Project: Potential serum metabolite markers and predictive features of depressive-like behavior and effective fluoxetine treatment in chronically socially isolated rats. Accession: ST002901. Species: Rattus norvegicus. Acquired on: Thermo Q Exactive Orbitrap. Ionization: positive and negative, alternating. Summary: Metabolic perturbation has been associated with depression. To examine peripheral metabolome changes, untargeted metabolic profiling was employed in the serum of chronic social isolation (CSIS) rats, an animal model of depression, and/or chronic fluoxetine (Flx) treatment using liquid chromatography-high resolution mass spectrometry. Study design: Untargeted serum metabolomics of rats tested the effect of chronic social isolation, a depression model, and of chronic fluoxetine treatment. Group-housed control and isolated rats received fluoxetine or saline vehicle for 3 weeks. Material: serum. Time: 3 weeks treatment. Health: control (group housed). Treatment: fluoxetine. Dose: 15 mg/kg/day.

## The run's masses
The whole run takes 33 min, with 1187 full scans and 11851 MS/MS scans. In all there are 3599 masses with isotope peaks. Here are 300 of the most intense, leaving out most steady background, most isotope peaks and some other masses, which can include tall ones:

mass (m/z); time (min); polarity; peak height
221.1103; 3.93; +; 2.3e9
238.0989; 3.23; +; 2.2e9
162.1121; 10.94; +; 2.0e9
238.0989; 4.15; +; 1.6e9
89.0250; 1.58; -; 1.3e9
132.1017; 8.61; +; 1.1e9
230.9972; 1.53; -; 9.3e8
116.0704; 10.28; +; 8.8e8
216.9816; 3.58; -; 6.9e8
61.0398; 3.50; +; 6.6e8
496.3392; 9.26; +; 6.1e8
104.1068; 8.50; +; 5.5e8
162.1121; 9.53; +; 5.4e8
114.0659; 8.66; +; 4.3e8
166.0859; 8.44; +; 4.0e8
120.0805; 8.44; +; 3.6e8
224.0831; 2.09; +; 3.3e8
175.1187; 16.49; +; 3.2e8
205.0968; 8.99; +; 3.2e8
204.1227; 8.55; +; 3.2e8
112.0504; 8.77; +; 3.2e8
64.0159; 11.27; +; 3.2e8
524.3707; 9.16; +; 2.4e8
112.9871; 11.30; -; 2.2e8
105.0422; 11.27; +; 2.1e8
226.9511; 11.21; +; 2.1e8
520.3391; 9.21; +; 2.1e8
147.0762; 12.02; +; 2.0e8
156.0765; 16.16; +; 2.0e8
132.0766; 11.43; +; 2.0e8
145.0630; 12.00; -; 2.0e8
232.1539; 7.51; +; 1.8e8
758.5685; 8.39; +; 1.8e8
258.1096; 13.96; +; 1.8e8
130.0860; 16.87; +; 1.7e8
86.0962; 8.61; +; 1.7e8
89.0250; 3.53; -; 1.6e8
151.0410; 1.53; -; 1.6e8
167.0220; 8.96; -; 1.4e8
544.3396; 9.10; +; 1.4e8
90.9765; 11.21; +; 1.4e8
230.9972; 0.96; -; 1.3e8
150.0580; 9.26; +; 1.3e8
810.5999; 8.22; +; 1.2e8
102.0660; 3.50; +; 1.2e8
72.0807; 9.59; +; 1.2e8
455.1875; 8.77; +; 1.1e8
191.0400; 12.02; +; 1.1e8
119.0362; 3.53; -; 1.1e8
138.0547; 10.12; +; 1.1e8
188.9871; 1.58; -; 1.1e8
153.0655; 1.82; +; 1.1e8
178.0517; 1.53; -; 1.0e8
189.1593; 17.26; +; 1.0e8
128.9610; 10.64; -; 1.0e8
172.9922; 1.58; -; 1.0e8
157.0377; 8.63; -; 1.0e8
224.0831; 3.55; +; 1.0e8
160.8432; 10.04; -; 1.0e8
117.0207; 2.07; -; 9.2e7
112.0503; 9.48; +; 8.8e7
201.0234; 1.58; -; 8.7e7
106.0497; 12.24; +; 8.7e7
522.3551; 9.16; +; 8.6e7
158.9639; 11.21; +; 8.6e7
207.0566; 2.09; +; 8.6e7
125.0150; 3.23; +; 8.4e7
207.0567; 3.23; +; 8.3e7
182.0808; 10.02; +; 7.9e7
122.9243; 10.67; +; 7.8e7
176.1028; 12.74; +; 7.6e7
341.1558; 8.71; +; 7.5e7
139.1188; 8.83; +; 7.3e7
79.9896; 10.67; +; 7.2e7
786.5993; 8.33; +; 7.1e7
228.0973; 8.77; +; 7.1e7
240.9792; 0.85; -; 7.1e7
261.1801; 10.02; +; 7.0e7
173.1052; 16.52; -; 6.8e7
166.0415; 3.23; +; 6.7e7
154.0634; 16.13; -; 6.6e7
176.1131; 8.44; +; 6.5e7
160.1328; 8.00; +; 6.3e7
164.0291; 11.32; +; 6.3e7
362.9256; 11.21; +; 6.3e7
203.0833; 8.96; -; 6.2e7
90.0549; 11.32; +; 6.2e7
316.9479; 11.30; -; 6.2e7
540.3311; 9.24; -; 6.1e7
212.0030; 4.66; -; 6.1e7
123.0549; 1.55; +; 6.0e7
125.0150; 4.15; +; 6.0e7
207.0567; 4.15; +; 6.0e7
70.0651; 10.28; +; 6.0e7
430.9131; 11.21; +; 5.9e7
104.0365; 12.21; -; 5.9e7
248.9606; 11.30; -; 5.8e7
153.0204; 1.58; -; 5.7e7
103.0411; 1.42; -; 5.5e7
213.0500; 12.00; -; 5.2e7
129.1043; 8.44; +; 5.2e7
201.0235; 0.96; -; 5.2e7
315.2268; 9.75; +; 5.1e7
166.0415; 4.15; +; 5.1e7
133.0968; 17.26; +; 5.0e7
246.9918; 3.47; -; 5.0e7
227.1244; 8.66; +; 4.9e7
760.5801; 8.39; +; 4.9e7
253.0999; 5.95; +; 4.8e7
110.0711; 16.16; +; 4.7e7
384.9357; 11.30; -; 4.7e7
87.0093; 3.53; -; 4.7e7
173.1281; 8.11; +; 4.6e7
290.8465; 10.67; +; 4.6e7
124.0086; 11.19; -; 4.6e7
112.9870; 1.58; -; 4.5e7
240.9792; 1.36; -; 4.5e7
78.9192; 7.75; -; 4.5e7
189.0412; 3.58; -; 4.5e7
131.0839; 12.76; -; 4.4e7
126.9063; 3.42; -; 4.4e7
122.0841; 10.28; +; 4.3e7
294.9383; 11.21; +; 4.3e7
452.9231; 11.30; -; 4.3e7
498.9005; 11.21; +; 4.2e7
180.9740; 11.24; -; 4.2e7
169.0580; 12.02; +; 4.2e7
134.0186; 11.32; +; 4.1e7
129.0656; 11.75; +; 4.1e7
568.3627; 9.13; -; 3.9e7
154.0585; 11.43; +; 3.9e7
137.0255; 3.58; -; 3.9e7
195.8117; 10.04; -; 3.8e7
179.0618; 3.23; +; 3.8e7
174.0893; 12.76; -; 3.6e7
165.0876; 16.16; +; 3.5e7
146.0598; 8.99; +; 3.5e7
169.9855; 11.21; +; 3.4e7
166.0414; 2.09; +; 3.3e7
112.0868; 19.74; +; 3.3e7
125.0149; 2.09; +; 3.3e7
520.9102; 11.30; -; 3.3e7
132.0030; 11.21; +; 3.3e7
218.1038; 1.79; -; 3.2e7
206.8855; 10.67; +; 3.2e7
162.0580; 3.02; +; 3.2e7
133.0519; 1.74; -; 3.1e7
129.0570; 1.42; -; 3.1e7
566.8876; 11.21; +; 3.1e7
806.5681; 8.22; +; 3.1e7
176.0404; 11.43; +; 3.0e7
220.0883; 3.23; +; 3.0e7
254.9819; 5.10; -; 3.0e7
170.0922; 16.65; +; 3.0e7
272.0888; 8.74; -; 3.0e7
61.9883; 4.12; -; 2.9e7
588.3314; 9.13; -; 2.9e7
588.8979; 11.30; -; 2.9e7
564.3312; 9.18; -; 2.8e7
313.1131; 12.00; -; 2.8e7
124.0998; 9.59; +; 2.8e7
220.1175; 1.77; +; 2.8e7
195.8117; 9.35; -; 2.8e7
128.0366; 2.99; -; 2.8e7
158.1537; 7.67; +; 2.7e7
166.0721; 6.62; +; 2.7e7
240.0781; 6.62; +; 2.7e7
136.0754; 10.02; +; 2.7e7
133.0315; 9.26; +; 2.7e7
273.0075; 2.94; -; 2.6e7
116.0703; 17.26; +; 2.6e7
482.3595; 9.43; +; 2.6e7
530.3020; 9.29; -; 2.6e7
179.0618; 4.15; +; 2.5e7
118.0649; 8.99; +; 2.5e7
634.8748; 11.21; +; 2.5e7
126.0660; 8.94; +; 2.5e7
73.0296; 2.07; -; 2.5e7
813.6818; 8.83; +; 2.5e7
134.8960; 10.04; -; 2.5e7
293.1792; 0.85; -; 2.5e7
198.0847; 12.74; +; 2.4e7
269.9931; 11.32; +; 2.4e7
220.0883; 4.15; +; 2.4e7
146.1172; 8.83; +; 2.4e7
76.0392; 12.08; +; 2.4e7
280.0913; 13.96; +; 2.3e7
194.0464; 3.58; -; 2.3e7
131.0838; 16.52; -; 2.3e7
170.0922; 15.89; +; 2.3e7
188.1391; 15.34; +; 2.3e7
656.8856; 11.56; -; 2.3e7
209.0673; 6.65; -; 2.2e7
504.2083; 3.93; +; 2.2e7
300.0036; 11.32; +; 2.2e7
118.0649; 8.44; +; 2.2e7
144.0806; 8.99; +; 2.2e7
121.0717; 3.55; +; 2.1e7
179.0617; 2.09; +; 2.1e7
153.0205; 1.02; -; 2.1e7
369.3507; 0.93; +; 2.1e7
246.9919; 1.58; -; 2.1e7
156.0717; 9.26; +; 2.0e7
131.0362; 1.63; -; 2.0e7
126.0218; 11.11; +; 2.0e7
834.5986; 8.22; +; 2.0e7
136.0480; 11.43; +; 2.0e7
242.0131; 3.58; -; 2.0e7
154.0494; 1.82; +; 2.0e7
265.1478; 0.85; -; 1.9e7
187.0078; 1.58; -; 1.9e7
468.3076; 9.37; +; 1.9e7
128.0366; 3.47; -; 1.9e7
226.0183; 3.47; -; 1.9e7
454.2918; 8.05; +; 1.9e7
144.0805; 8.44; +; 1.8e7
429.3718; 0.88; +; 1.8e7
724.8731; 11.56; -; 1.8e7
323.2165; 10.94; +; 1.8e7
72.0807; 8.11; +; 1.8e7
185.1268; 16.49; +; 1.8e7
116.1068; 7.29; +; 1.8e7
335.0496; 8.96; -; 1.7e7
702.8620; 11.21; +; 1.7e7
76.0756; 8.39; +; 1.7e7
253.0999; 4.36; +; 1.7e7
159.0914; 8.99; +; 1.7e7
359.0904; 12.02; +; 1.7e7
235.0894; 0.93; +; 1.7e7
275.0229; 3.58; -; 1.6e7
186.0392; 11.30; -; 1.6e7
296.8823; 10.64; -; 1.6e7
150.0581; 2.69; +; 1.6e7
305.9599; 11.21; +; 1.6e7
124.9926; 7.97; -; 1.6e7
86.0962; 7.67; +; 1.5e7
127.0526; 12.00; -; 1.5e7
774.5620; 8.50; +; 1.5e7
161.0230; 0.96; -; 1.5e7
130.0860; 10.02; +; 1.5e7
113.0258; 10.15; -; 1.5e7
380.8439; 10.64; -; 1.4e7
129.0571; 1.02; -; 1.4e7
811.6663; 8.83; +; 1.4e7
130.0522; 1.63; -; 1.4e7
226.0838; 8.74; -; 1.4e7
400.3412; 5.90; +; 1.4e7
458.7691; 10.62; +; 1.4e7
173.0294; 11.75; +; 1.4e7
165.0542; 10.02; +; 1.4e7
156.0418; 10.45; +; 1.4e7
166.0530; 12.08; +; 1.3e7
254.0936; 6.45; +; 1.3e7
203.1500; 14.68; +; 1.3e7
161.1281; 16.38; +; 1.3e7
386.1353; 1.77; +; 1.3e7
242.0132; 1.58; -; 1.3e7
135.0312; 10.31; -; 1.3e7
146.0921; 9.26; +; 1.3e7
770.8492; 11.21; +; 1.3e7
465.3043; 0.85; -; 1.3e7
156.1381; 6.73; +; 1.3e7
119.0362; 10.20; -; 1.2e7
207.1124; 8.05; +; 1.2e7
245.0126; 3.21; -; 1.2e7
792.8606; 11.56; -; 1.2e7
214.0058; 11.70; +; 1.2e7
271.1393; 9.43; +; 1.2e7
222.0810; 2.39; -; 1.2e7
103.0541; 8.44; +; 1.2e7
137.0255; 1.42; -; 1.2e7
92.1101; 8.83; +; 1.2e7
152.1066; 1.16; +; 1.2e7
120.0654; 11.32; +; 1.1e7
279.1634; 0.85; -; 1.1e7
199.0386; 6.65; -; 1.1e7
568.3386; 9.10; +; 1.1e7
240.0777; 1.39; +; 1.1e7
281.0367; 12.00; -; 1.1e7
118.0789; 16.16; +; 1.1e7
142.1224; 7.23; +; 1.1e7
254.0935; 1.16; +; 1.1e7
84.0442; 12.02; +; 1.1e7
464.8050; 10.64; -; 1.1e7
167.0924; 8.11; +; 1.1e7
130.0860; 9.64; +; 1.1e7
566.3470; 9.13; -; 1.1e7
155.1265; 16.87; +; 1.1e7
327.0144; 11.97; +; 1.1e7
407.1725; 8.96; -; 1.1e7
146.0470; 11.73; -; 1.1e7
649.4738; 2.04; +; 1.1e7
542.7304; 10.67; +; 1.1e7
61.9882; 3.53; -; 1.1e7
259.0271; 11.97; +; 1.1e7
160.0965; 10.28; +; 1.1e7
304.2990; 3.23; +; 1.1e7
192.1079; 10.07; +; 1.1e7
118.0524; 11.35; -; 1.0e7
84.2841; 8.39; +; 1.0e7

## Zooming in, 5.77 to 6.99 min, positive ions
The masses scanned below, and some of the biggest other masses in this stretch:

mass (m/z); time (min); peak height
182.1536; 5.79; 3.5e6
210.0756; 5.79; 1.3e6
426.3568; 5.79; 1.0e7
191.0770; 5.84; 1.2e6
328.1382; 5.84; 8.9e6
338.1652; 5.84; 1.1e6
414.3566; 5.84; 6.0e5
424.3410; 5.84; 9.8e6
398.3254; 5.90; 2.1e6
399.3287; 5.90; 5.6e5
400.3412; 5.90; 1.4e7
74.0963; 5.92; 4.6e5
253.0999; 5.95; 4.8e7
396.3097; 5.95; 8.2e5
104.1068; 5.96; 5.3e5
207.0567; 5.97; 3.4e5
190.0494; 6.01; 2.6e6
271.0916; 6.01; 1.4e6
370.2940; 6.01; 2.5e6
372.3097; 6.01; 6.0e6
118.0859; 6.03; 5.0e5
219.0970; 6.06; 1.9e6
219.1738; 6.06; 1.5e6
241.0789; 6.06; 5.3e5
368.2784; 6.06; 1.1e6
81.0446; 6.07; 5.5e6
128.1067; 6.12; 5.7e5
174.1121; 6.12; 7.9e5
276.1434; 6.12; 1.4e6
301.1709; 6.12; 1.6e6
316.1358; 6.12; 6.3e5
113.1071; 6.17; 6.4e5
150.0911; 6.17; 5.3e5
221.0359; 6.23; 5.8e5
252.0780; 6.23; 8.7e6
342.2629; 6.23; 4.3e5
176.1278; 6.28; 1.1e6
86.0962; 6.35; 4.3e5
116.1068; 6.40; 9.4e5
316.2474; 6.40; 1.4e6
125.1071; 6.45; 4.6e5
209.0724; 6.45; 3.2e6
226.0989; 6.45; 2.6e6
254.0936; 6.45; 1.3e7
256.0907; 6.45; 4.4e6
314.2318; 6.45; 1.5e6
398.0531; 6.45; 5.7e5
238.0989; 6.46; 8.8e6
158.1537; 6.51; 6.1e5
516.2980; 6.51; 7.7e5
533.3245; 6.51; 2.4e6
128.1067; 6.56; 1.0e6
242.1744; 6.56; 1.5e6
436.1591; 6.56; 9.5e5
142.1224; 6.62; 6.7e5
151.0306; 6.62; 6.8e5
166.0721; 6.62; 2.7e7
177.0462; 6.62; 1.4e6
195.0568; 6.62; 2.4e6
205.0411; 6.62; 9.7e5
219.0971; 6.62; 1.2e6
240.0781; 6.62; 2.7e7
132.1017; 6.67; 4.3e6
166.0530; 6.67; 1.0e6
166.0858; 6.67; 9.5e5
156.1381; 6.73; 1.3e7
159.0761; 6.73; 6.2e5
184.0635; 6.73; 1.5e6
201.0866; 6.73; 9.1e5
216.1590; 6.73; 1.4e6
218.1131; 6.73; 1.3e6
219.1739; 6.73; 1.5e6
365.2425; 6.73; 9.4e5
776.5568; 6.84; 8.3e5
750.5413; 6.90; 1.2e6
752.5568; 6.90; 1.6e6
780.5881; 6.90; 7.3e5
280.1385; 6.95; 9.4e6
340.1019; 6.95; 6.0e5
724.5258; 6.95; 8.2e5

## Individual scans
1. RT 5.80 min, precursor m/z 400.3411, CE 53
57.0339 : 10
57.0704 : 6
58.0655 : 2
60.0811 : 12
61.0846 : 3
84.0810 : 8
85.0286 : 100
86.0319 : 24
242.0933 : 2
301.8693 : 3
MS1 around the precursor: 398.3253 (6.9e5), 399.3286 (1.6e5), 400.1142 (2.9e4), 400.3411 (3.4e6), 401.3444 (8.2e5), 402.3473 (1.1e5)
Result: Ion formula C23H46NO4+; adduct and structure open. Likely class: Fatty Acyls.
Assigned peaks:
  85.0286: C4H5O2+
  84.0810: C5H10N+
  60.0811: C3H10N+
  57.0704: C4H9+
  57.0339: C3H5O+

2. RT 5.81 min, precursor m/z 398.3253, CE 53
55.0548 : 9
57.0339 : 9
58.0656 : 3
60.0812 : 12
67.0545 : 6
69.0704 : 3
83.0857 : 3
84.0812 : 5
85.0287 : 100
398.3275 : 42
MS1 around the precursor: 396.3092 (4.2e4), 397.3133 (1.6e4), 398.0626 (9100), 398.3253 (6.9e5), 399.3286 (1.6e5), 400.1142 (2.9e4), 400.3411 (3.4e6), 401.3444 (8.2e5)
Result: Ion formula C23H44NO4+; adduct and structure open. Likely class: Fatty Acyls.
Assigned peaks:
  398.3275: C23H44NO4+ (precursor)
  85.0287: C4H5O2+
  84.0812: C5H10N+
  67.0545: C5H7+
  60.0812: C3H10N+
  57.0339: C3H5O+
  55.0548: C4H7+

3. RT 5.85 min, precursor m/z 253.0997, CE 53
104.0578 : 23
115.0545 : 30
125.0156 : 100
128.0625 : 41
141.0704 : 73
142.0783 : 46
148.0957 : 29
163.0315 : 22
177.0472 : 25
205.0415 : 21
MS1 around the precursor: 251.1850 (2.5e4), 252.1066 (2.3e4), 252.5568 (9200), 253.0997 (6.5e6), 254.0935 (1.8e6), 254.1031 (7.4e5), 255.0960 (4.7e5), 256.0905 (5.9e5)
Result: Ion C12H17N2O2S+, likely [M+H]+ of C12H16N2O2S; structure open. Likely class: Benzene and substituted derivatives. A better scan would help confirm this.
Assigned peaks:
  142.0783: C11H10+•
  141.0704: C11H9+
  128.0625: C10H8+•
  115.0545: C9H7+

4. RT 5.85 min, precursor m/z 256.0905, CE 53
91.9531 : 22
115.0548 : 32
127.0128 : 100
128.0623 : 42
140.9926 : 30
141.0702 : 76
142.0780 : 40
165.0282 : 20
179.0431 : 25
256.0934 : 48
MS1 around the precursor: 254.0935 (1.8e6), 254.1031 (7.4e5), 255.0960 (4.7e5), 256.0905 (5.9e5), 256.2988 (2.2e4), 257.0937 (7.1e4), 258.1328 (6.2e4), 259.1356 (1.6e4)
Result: Best ion formula, uncertain: C13H17ClNO2+. What was isolated is the M+2 isotope of that ion.

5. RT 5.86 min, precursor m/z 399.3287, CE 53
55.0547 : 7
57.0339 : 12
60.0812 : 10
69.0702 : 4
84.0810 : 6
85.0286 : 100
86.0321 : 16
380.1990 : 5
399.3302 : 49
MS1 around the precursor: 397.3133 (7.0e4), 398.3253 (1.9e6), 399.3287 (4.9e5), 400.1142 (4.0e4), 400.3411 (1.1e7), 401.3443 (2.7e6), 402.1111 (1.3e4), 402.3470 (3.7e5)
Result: Ion formula C23H44NO4+; adduct and structure open. Likely class: Fatty Acyls. What was isolated is the M+1 isotope of that ion.

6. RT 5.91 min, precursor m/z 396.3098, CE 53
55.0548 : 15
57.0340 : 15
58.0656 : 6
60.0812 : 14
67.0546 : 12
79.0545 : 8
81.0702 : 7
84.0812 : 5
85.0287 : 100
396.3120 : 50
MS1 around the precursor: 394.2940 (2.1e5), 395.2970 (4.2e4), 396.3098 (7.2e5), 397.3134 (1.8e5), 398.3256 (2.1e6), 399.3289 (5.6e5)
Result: Ion formula C23H42NO4+; adduct and structure open. Likely class: Fatty Acyls.
Assigned peaks:
  396.3120: C23H42NO4+ (precursor)
  85.0287: C4H5O2+
  84.0812: C5H10N+
  81.0702: C6H9+
  79.0545: C6H7+
  67.0546: C5H7+
  60.0812: C3H10N+
  58.0656: C3H8N+
  57.0340: C3H5O+
  55.0548: C4H7+

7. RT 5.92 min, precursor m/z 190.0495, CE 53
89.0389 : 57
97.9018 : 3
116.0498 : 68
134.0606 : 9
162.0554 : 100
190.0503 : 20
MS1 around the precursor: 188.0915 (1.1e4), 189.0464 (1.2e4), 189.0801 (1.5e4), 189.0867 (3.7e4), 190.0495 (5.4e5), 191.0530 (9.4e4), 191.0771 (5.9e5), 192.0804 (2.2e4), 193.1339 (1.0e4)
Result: Likely Kynurenic acid, O=C(O)c1cc(=O)c2ccccc2[nH]1 (C10H7NO3, [M+H]+).
Structure candidates for C10H7NO3 [M+H]+, most likely first:
  81% Kynurenic acid, O=C(O)c1cc(=O)c2ccccc2[nH]1
  3% 8-hydroxy-2-quinolinecarboxylic acid, O=C(O)c1ccc2cccc(O)c2n1
  16% something else
Assigned peaks:
  190.0503: C10H8NO3+ (precursor)
  162.0554: C9H8NO2+ (loss of CO)
  134.0606: C8H8NO+ (loss of C2O2)
  116.0498: C8H6N+ (loss of C2H2O3)
  89.0389: C7H5+

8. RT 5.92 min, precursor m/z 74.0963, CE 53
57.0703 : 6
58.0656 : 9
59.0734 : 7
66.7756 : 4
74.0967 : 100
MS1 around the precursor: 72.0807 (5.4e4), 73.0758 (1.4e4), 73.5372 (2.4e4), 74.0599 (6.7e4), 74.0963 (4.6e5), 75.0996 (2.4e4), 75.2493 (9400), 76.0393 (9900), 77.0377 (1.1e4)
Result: Ion formula C4H12N+; adduct and structure open. Likely class: Organonitrogen compounds.
Assigned peaks:
  74.0967: C4H12N+ (precursor)
  58.0656: C3H8N+ (loss of CH4)
  57.0703: C4H9+ (loss of NH3)

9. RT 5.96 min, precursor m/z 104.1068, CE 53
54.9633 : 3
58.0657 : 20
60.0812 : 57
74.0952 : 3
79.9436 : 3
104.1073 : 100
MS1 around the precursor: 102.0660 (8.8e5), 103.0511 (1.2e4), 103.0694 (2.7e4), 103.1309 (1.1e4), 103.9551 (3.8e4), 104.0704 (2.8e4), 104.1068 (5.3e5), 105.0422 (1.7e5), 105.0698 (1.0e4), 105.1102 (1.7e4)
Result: Likely Choline, C[N+](C)(C)CCO (C5H14NO, [M]+). Likely class: Organonitrogen compounds. A better scan would help confirm this.
Structure candidates for C5H14NO [M]+, most likely first:
  86% Choline, C[N+](C)(C)CCO
  14% something else
Assigned peaks:
  104.1073: C5H14NO+ (precursor)
  60.0812: C3H10N+ protonated trimethylamine
  58.0657: C3H8N+ dimethyliminium

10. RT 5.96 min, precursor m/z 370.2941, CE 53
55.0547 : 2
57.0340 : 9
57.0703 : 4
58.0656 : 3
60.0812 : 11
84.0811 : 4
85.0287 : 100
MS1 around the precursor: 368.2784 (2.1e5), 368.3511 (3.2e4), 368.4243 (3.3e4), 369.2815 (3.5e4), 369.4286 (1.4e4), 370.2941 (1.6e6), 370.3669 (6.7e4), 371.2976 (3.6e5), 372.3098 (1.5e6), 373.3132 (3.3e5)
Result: Ion formula C21H40NO4+; adduct and structure open. Likely class: Fatty Acyls.
Assigned peaks:
  85.0287: C4H5O2+
  84.0811: C5H10N+
  60.0812: C3H10N+
  57.0703: C4H9+
  57.0340: C3H5O+

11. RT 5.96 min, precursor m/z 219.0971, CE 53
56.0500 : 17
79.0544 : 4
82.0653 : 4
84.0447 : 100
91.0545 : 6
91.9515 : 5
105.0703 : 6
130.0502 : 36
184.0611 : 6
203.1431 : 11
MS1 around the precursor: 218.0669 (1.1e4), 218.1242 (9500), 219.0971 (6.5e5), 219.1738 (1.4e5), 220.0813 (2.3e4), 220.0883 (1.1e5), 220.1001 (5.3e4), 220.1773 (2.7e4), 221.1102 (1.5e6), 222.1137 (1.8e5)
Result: Ion C8H15N2O5+, likely [M+H]+ of C8H14N2O5; structure open. Likely class: Carboxylic acids and derivatives.
Assigned peaks:
  184.0611: C8H10NO4+ (loss of H2O + NH3)
  130.0502: C5H8NO3+ (loss of C3H7NO2)
  91.0545: C7H7+
  84.0447: C4H6NO+
  82.0653: C5H8N+
  79.0544: C6H7+
  56.0500: C3H6N+

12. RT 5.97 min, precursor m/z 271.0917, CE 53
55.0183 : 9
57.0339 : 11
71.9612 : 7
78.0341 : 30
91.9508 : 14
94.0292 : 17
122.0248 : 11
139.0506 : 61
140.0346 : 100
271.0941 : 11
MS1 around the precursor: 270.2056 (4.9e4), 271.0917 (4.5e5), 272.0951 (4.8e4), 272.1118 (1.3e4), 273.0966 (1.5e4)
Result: Ion C11H15N2O6+, likely [M+H]+ of C11H14N2O6; structure open.
Structure candidates for C11H14N2O6 [M+H]+, most likely first:
  13% 1 Beta-ribofuranosylpyridin-4-one 3-carboxamide, NC(=O)c1cn(C2OC(CO)C(O)C2O)ccc1=O
  6% NC(=O)c1cccn(C2OC(CO)C(O)C2O)c1=O
  81% something else
Assigned peaks:
  271.0941: C11H15N2O6+ (precursor)
  140.0346: C6H6NO3+
  139.0506: C6H7N2O2+
  122.0248: C6H4NO2+
  94.0292: C5H4NO+
  78.0341: C5H4N+
  57.0339: C3H5O+
  55.0183: C3H3O+

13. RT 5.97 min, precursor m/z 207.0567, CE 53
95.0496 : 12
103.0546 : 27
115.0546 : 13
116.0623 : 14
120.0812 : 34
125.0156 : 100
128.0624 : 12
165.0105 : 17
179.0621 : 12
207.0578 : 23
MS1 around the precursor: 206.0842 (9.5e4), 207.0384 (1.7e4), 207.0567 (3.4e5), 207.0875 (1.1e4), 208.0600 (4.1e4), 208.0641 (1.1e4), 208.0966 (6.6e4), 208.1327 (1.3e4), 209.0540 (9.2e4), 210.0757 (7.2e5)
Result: Mass differences fit CO to 179.0621, C3H6 to 165.0105. No formula scored well. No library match.

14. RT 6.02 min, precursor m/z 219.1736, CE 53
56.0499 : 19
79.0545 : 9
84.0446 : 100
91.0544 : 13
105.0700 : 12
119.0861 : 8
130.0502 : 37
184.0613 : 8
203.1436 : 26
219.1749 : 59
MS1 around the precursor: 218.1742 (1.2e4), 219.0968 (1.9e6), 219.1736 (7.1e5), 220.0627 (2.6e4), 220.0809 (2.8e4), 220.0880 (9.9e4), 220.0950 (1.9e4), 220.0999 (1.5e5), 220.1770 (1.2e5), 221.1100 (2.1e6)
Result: Ion formula C15H23O+; adduct and structure open. Some main peaks are unassigned, so the spectrum may be mixed. The spectrum may be mixed.

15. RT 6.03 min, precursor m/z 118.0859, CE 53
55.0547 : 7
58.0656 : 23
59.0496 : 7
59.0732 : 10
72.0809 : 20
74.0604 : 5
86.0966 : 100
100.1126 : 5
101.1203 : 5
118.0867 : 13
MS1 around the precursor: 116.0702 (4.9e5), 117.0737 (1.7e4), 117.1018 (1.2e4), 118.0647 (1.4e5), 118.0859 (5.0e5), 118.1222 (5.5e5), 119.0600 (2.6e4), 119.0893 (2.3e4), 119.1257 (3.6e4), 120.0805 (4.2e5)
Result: Ion formula C5H12NO2+; adduct and structure open. The spectrum may be mixed.

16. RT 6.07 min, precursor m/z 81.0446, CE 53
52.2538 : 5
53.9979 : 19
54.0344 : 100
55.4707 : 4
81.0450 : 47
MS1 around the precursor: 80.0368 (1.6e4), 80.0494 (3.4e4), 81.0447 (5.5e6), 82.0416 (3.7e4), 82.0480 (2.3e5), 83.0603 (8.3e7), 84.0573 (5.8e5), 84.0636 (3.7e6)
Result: Ion C4H5N2+, likely [M+H]+ of C4H4N2; structure open.
Structure candidates for C4H4N2 [M+H]+, most likely first:
  29% Pyrimidine, c1cncnc1
  7% Pyridazine, c1ccnnc1
  7% Pyrazine, c1cnccn1
  57% something else
Assigned peaks:
  81.0450: C4H5N2+ (precursor)
  54.0344: C3H4N+ (loss of HCN)

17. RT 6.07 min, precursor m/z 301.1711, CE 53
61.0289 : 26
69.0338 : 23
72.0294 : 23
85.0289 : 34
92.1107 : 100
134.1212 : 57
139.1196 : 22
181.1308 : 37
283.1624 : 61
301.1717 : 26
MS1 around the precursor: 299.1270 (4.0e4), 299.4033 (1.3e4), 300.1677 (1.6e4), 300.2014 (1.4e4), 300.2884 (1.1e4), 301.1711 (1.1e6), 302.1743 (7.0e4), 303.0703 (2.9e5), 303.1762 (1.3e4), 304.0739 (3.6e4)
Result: Mass differences fit H2O to 283.1624, C6H10O5 to 139.1196. No formula scored well. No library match.

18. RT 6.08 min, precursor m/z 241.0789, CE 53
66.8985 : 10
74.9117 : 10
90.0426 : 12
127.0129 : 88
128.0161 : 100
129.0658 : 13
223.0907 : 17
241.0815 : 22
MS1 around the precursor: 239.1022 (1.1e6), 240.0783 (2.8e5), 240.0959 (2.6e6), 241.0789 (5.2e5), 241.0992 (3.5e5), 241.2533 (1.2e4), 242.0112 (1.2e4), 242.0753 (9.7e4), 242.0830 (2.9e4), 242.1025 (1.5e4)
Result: Comes out with scan 11, and the two masses fit one molecule, C8H14N2O5, as [M+H]+ there and [M+Na]+ here. So this ion is probably C8H14N2NaO5+.

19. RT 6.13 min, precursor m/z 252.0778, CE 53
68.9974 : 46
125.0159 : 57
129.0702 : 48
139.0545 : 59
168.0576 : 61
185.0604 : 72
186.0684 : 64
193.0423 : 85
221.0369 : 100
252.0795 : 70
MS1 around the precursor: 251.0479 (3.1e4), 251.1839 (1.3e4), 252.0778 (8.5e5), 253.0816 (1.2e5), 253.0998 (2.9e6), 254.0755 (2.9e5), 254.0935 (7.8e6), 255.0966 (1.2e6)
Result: Ion C13H15ClNO2+, likely [M+H]+ of C13H14ClNO2; structure open.
Assigned peaks:
  252.0795: C13H15ClNO2+ (precursor)
  221.0369: C12H10ClO2+ (loss of CH5N)
  193.0423: C11H10ClO+ (loss of C2H5NO)
  186.0684: C9H13ClNO+ (loss of C4H2O)
  185.0604: C9H12ClNO+•
  168.0576: C9H11ClN+ (loss of C4H4O2)
  139.0545: C11H7+
  129.0702: C10H9+
  125.0159: C7H6Cl+
  68.9974: C3HO2+

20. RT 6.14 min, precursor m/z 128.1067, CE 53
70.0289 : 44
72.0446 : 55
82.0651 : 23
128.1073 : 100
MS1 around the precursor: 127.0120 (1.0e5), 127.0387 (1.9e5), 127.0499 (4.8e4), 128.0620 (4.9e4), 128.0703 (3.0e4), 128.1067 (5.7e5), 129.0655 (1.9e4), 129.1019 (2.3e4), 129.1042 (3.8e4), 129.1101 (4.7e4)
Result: Ion formula C7H14NO+; adduct and structure open.
Assigned peaks:
  128.1073: C7H14NO+ (precursor)
  82.0651: C5H8N+ (loss of C2H6O)
  72.0446: C3H6NO+ (loss of C4H8)
  70.0289: C3H4NO+ (loss of C4H10)

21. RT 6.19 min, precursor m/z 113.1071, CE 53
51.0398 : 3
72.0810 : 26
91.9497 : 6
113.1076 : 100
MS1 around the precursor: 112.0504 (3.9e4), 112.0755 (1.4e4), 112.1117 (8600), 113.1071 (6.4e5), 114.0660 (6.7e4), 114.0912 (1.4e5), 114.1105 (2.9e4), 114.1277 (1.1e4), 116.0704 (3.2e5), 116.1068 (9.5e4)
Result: Ion formula C6H13N2+; adduct and structure open.
Assigned peaks:
  113.1076: C6H13N2+ (precursor)
  72.0810: C4H10N+ (loss of C2H3N)

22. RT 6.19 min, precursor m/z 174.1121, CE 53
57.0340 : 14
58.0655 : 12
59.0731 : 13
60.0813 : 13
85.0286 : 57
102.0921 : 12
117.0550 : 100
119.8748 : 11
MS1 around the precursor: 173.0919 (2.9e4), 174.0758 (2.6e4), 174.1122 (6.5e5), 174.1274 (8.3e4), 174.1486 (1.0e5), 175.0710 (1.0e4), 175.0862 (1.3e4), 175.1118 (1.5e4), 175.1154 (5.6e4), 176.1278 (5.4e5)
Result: Ion formula C8H16NO3+; adduct and structure open.
Assigned peaks:
  117.0550: C5H9O3+ (loss of C3H7N)
  102.0921: C5H12NO+ (loss of C3H4O2)
  85.0286: C4H5O2+ (loss of C4H11NO)
  60.0813: C3H10N+
  58.0655: C3H8N+
  57.0340: C3H5O+

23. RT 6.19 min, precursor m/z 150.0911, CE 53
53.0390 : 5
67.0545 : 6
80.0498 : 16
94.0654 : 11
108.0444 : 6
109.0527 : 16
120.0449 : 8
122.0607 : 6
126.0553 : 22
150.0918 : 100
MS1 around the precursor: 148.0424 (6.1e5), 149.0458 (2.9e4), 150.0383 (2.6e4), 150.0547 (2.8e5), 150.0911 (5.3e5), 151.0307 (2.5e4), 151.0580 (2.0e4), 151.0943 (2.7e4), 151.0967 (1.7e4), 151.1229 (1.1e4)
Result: Ion formula C9H12NO+; adduct and structure open.
Assigned peaks:
  150.0918: C9H12NO+ (precursor)
  122.0607: C7H8NO+ (loss of C2H4)
  120.0449: C7H6NO+ (loss of C2H6)
  109.0527: C6H7NO+•
  108.0444: C6H6NO+ (loss of C3H6)
  94.0654: C6H8N+ (loss of C3H4O)
  80.0498: C5H6N+ (loss of C4H6O)
  67.0545: C5H7+ (loss of C4H5NO)
  53.0390: C4H5+ (loss of C5H7NO)

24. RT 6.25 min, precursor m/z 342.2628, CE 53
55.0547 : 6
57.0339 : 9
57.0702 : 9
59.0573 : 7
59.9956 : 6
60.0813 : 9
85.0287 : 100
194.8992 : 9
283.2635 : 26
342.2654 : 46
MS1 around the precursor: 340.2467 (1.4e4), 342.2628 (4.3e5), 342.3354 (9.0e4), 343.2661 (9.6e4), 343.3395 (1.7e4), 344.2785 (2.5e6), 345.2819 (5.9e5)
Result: Ion formula C19H36NO4+; adduct and structure open. Likely class: Fatty Acyls.
Assigned peaks:
  342.2654: C19H36NO4+ (precursor)
  283.2635: C18H35O2+ (loss of CHNO2)
  85.0287: C4H5O2+
  60.0813: C3H10N+
  57.0702: C4H9+
  57.0339: C3H5O+
  55.0547: C4H7+

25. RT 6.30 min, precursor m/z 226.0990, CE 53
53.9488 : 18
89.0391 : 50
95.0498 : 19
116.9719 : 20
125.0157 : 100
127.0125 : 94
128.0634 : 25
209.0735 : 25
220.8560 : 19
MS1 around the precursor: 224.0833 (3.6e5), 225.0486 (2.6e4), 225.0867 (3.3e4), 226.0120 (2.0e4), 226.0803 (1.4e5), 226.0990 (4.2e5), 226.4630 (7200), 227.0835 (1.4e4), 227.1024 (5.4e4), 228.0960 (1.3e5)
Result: Ion formula C12H17ClNO+; adduct and structure open.
Assigned peaks:
  209.0735: C12H14ClO+ (loss of NH3)
  128.0634: C10H8+•
  125.0157: C7H6Cl+
  95.0498: C6H7O+
  89.0391: C7H5+

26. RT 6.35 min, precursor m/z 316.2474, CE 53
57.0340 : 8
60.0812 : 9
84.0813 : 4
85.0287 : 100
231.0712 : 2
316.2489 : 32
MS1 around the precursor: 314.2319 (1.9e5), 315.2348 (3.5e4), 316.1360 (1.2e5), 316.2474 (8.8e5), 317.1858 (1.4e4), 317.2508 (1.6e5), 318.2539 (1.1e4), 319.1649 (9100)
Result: Ion formula C17H34NO4+; adduct and structure open. Likely class: Fatty Acyls.
Assigned peaks:
  316.2489: C17H34NO4+ (precursor)
  85.0287: C4H5O2+
  60.0812: C3H10N+
  57.0340: C3H5O+

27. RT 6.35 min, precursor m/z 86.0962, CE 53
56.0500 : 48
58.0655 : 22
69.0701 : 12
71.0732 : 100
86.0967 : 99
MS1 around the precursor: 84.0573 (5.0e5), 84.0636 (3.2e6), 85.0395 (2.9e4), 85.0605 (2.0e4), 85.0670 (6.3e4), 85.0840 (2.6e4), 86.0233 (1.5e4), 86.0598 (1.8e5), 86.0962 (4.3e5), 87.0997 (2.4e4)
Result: Ion formula C5H12N+; adduct and structure open. Likely class: Organonitrogen compounds. May be an in-source fragment.
Assigned peaks:
  86.0967: C5H12N+ (precursor)
  69.0701: C5H9+ (loss of NH3)
  58.0655: C3H8N+ (loss of C2H4)
  56.0500: C3H6N+ (loss of C2H6)

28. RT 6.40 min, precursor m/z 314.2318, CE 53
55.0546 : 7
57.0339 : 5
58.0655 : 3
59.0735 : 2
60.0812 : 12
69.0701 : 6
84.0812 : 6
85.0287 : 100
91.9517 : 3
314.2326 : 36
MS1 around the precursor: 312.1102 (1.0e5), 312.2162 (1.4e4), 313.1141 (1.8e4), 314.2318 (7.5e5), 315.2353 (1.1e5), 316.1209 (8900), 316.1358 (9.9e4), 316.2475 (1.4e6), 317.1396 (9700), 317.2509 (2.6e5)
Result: Ion formula C17H32NO4+; adduct and structure open. Likely class: Fatty Acyls.
Assigned peaks:
  314.2326: C17H32NO4+ (precursor)
  85.0287: C4H5O2+
  84.0812: C5H10N+
  69.0701: C5H9+
  60.0812: C3H10N+
  57.0339: C3H5O+
  55.0546: C4H7+

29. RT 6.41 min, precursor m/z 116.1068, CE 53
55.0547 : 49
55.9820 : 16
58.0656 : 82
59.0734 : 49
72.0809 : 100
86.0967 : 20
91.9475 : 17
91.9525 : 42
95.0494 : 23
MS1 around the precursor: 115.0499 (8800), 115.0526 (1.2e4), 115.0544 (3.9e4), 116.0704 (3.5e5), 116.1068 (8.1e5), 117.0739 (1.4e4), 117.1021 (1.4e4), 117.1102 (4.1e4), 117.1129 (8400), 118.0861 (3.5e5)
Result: Ion formula C6H14NO+; adduct and structure open.
Assigned peaks:
  86.0967: C5H12N+ (loss of CH2O)
  72.0809: C4H10N+ (loss of C2H4O)
  58.0656: C3H8N+ (loss of C3H6O)
  55.0547: C4H7+ (loss of C2H7NO)

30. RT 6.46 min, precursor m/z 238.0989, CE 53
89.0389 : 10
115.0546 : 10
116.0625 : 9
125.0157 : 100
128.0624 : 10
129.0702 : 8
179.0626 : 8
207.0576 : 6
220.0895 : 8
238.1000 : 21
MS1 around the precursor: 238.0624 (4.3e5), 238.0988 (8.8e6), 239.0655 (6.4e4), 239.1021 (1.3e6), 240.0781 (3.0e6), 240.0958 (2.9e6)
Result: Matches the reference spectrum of Ketamine. Formula C13H16ClNO, ion [M+H]+, structure c1ccc(C2(NC)CCCCC2=O)c(Cl)c1. Belongs to Benzenoids / Benzene and substituted derivatives.
Assigned peaks:
  238.1000: C13H17ClNO+ (precursor)
  129.0702: C10H9+
  128.0624: C10H8+•
  125.0157: C7H6Cl+ chlorobenzyl
  115.0546: C9H7+
  89.0389: C7H5+

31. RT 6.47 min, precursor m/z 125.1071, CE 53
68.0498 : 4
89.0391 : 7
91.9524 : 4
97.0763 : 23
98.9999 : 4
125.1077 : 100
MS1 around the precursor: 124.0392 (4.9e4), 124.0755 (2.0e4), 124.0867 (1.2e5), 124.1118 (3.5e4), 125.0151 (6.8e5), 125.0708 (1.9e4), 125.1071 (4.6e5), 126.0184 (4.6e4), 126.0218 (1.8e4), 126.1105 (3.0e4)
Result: Ion formula C7H13N2+; adduct and structure open.
Assigned peaks:
  125.1077: C7H13N2+ (precursor)
  97.0763: C5H9N2+ (loss of C2H4)
  68.0498: C4H6N+ (loss of C3H7N)

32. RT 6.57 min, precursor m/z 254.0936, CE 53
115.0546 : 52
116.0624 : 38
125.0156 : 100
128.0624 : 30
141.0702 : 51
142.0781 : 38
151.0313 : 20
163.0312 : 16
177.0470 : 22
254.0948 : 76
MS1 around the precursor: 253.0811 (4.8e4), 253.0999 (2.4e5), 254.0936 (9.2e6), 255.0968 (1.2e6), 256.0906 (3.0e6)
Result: Ion C13H17ClNO2+, likely [M+H]+ of C13H16ClNO2; structure open.
Structure candidates for C13H16ClNO2 [M+H]+, most likely first:
  48% Cyclohexanone, 2-(2-chlorophenyl)-6-hydroxy-2-(methylamino), CNC1(c2ccccc2Cl)CCCC(O)C1=O
  6% CNC1(c2ccccc2Cl)CCC(O)CC1=O
  46% something else
Assigned peaks:
  254.0948: C13H17ClNO2+ (precursor)
  177.0470: C11H10Cl+ (loss of C2H7NO2)
  163.0312: C10H8Cl+ (loss of C3H9NO2)
  151.0313: C9H8Cl+
  142.0781: C11H10+•
  141.0702: C11H9+
  128.0624: C10H8+•
  125.0156: C7H6Cl+
  116.0624: C9H8+•
  115.0546: C9H7+

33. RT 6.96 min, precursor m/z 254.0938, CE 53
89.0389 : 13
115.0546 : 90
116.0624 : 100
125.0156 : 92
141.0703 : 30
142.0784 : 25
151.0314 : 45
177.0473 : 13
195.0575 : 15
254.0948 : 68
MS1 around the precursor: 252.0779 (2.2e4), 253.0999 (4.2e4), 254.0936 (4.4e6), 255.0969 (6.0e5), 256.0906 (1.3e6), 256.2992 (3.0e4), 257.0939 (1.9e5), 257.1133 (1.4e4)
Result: Ion C13H17ClNO2+, likely [M+H]+ of C13H16ClNO2; structure open.
Structure candidates for C13H16ClNO2 [M+H]+, most likely first:
  48% Cyclohexanone, 2-(2-chlorophenyl)-6-hydroxy-2-(methylamino), CNC1(c2ccccc2Cl)CCCC(O)C1=O
  6% CNC1(c2ccccc2Cl)CCC(O)CC1=O
  46% something else
Assigned peaks:
  254.0948: C13H17ClNO2+ (precursor)
  195.0575: C11H12ClO+ (loss of C2H5NO)
  177.0473: C11H10Cl+ (loss of C2H7NO2)
  151.0314: C9H8Cl+
  142.0784: C11H10+•
  141.0703: C11H9+
  125.0156: C7H6Cl+
  116.0624: C9H8+•
  115.0546: C9H7+
  89.0389: C7H5+

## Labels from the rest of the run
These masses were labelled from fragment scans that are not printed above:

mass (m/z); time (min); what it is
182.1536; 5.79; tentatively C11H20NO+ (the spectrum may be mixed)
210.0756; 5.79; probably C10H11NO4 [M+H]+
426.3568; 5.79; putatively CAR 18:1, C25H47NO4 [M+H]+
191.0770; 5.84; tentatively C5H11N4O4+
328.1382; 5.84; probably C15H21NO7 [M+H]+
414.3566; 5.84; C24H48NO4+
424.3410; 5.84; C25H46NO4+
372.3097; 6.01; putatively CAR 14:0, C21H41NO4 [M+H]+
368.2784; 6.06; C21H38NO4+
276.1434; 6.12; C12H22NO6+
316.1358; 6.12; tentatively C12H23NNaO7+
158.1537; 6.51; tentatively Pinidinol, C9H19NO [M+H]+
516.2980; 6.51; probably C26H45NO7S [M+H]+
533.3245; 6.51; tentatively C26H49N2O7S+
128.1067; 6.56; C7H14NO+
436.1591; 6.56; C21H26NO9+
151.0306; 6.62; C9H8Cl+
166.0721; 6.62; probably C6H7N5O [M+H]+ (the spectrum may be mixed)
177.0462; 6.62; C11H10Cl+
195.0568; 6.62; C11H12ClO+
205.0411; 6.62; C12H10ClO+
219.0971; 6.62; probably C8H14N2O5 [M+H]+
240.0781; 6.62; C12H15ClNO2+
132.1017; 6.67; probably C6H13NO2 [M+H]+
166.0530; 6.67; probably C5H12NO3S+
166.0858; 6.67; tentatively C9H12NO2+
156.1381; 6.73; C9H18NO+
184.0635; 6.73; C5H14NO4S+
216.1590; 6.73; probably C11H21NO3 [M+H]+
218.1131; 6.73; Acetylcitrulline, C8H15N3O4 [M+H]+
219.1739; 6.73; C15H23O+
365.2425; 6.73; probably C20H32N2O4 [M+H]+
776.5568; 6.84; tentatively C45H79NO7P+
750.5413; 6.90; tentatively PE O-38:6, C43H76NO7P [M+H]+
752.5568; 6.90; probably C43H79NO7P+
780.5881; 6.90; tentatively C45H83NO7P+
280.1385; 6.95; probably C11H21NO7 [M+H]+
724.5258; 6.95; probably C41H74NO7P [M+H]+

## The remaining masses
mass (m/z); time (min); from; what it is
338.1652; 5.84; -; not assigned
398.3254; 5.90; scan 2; C23H44NO4+
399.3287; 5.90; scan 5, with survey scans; probably an isotope peak of 398.3254
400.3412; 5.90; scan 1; C23H46NO4+
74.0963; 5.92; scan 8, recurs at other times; C4H12N+ (perhaps background, or a peak's tail)
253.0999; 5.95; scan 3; probably C12H16N2O2S [M+H]+
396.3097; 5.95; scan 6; C23H42NO4+
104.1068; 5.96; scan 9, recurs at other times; likely Choline, C5H14NO [M]+ (perhaps background, or a peak's tail)
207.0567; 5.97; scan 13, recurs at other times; not assigned (perhaps background, or a peak's tail)
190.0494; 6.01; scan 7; likely Kynurenic acid, C10H7NO3 [M+H]+
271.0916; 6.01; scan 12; probably C11H14N2O6 [M+H]+
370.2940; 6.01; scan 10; C21H40NO4+
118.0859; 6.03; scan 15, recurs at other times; probably C5H12NO2+ (the spectrum may be mixed) (perhaps background, or a peak's tail)
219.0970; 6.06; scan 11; probably C8H14N2O5 [M+H]+
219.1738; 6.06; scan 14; probably C15H23O+ (the spectrum may be mixed)
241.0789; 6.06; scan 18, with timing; probably [M+Na]+ of the molecule that gives 219.0970 (C8H14N2O5)
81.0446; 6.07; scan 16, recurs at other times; probably C4H4N2 [M+H]+ (perhaps background, or a peak's tail)
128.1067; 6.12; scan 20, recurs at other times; C7H14NO+ (perhaps background, or a peak's tail)
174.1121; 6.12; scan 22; C8H16NO3+
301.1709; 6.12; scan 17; not assigned
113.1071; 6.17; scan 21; C6H13N2+
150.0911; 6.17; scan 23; C9H12NO+
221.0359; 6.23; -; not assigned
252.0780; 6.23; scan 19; probably C13H14ClNO2 [M+H]+
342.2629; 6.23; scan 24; C19H36NO4+
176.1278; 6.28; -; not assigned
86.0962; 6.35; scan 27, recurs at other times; C5H12N+ (perhaps background, or a peak's tail)
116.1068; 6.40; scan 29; C6H14NO+
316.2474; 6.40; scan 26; C17H34NO4+
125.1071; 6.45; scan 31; C7H13N2+
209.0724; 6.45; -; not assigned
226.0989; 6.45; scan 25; C12H17ClNO+
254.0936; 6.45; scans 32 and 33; probably C13H16ClNO2 [M+H]+
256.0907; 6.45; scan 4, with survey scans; probably an isotope peak of 254.0936
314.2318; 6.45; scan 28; C17H32NO4+
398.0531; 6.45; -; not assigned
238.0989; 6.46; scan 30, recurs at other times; putatively Ketamine, C13H16ClNO [M+H]+ (perhaps background, or a peak's tail)
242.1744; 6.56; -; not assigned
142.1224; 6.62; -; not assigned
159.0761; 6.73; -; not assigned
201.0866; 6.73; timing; probably [M+H-NH3]+ of the molecule that gives 218.1131 (Acetylcitrulline)
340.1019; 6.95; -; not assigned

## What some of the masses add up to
- At 6.06 min, 2 masses probably come from one molecule, C8H14N2O5: 219.0970 [M+H]+ and 241.0789 [M+Na]+.
- At 6.73 min, 2 masses probably come from one molecule, Acetylcitrulline (C8H15N3O4): 218.1131 [M+H]+ and 201.0866 [M+H-NH3]+.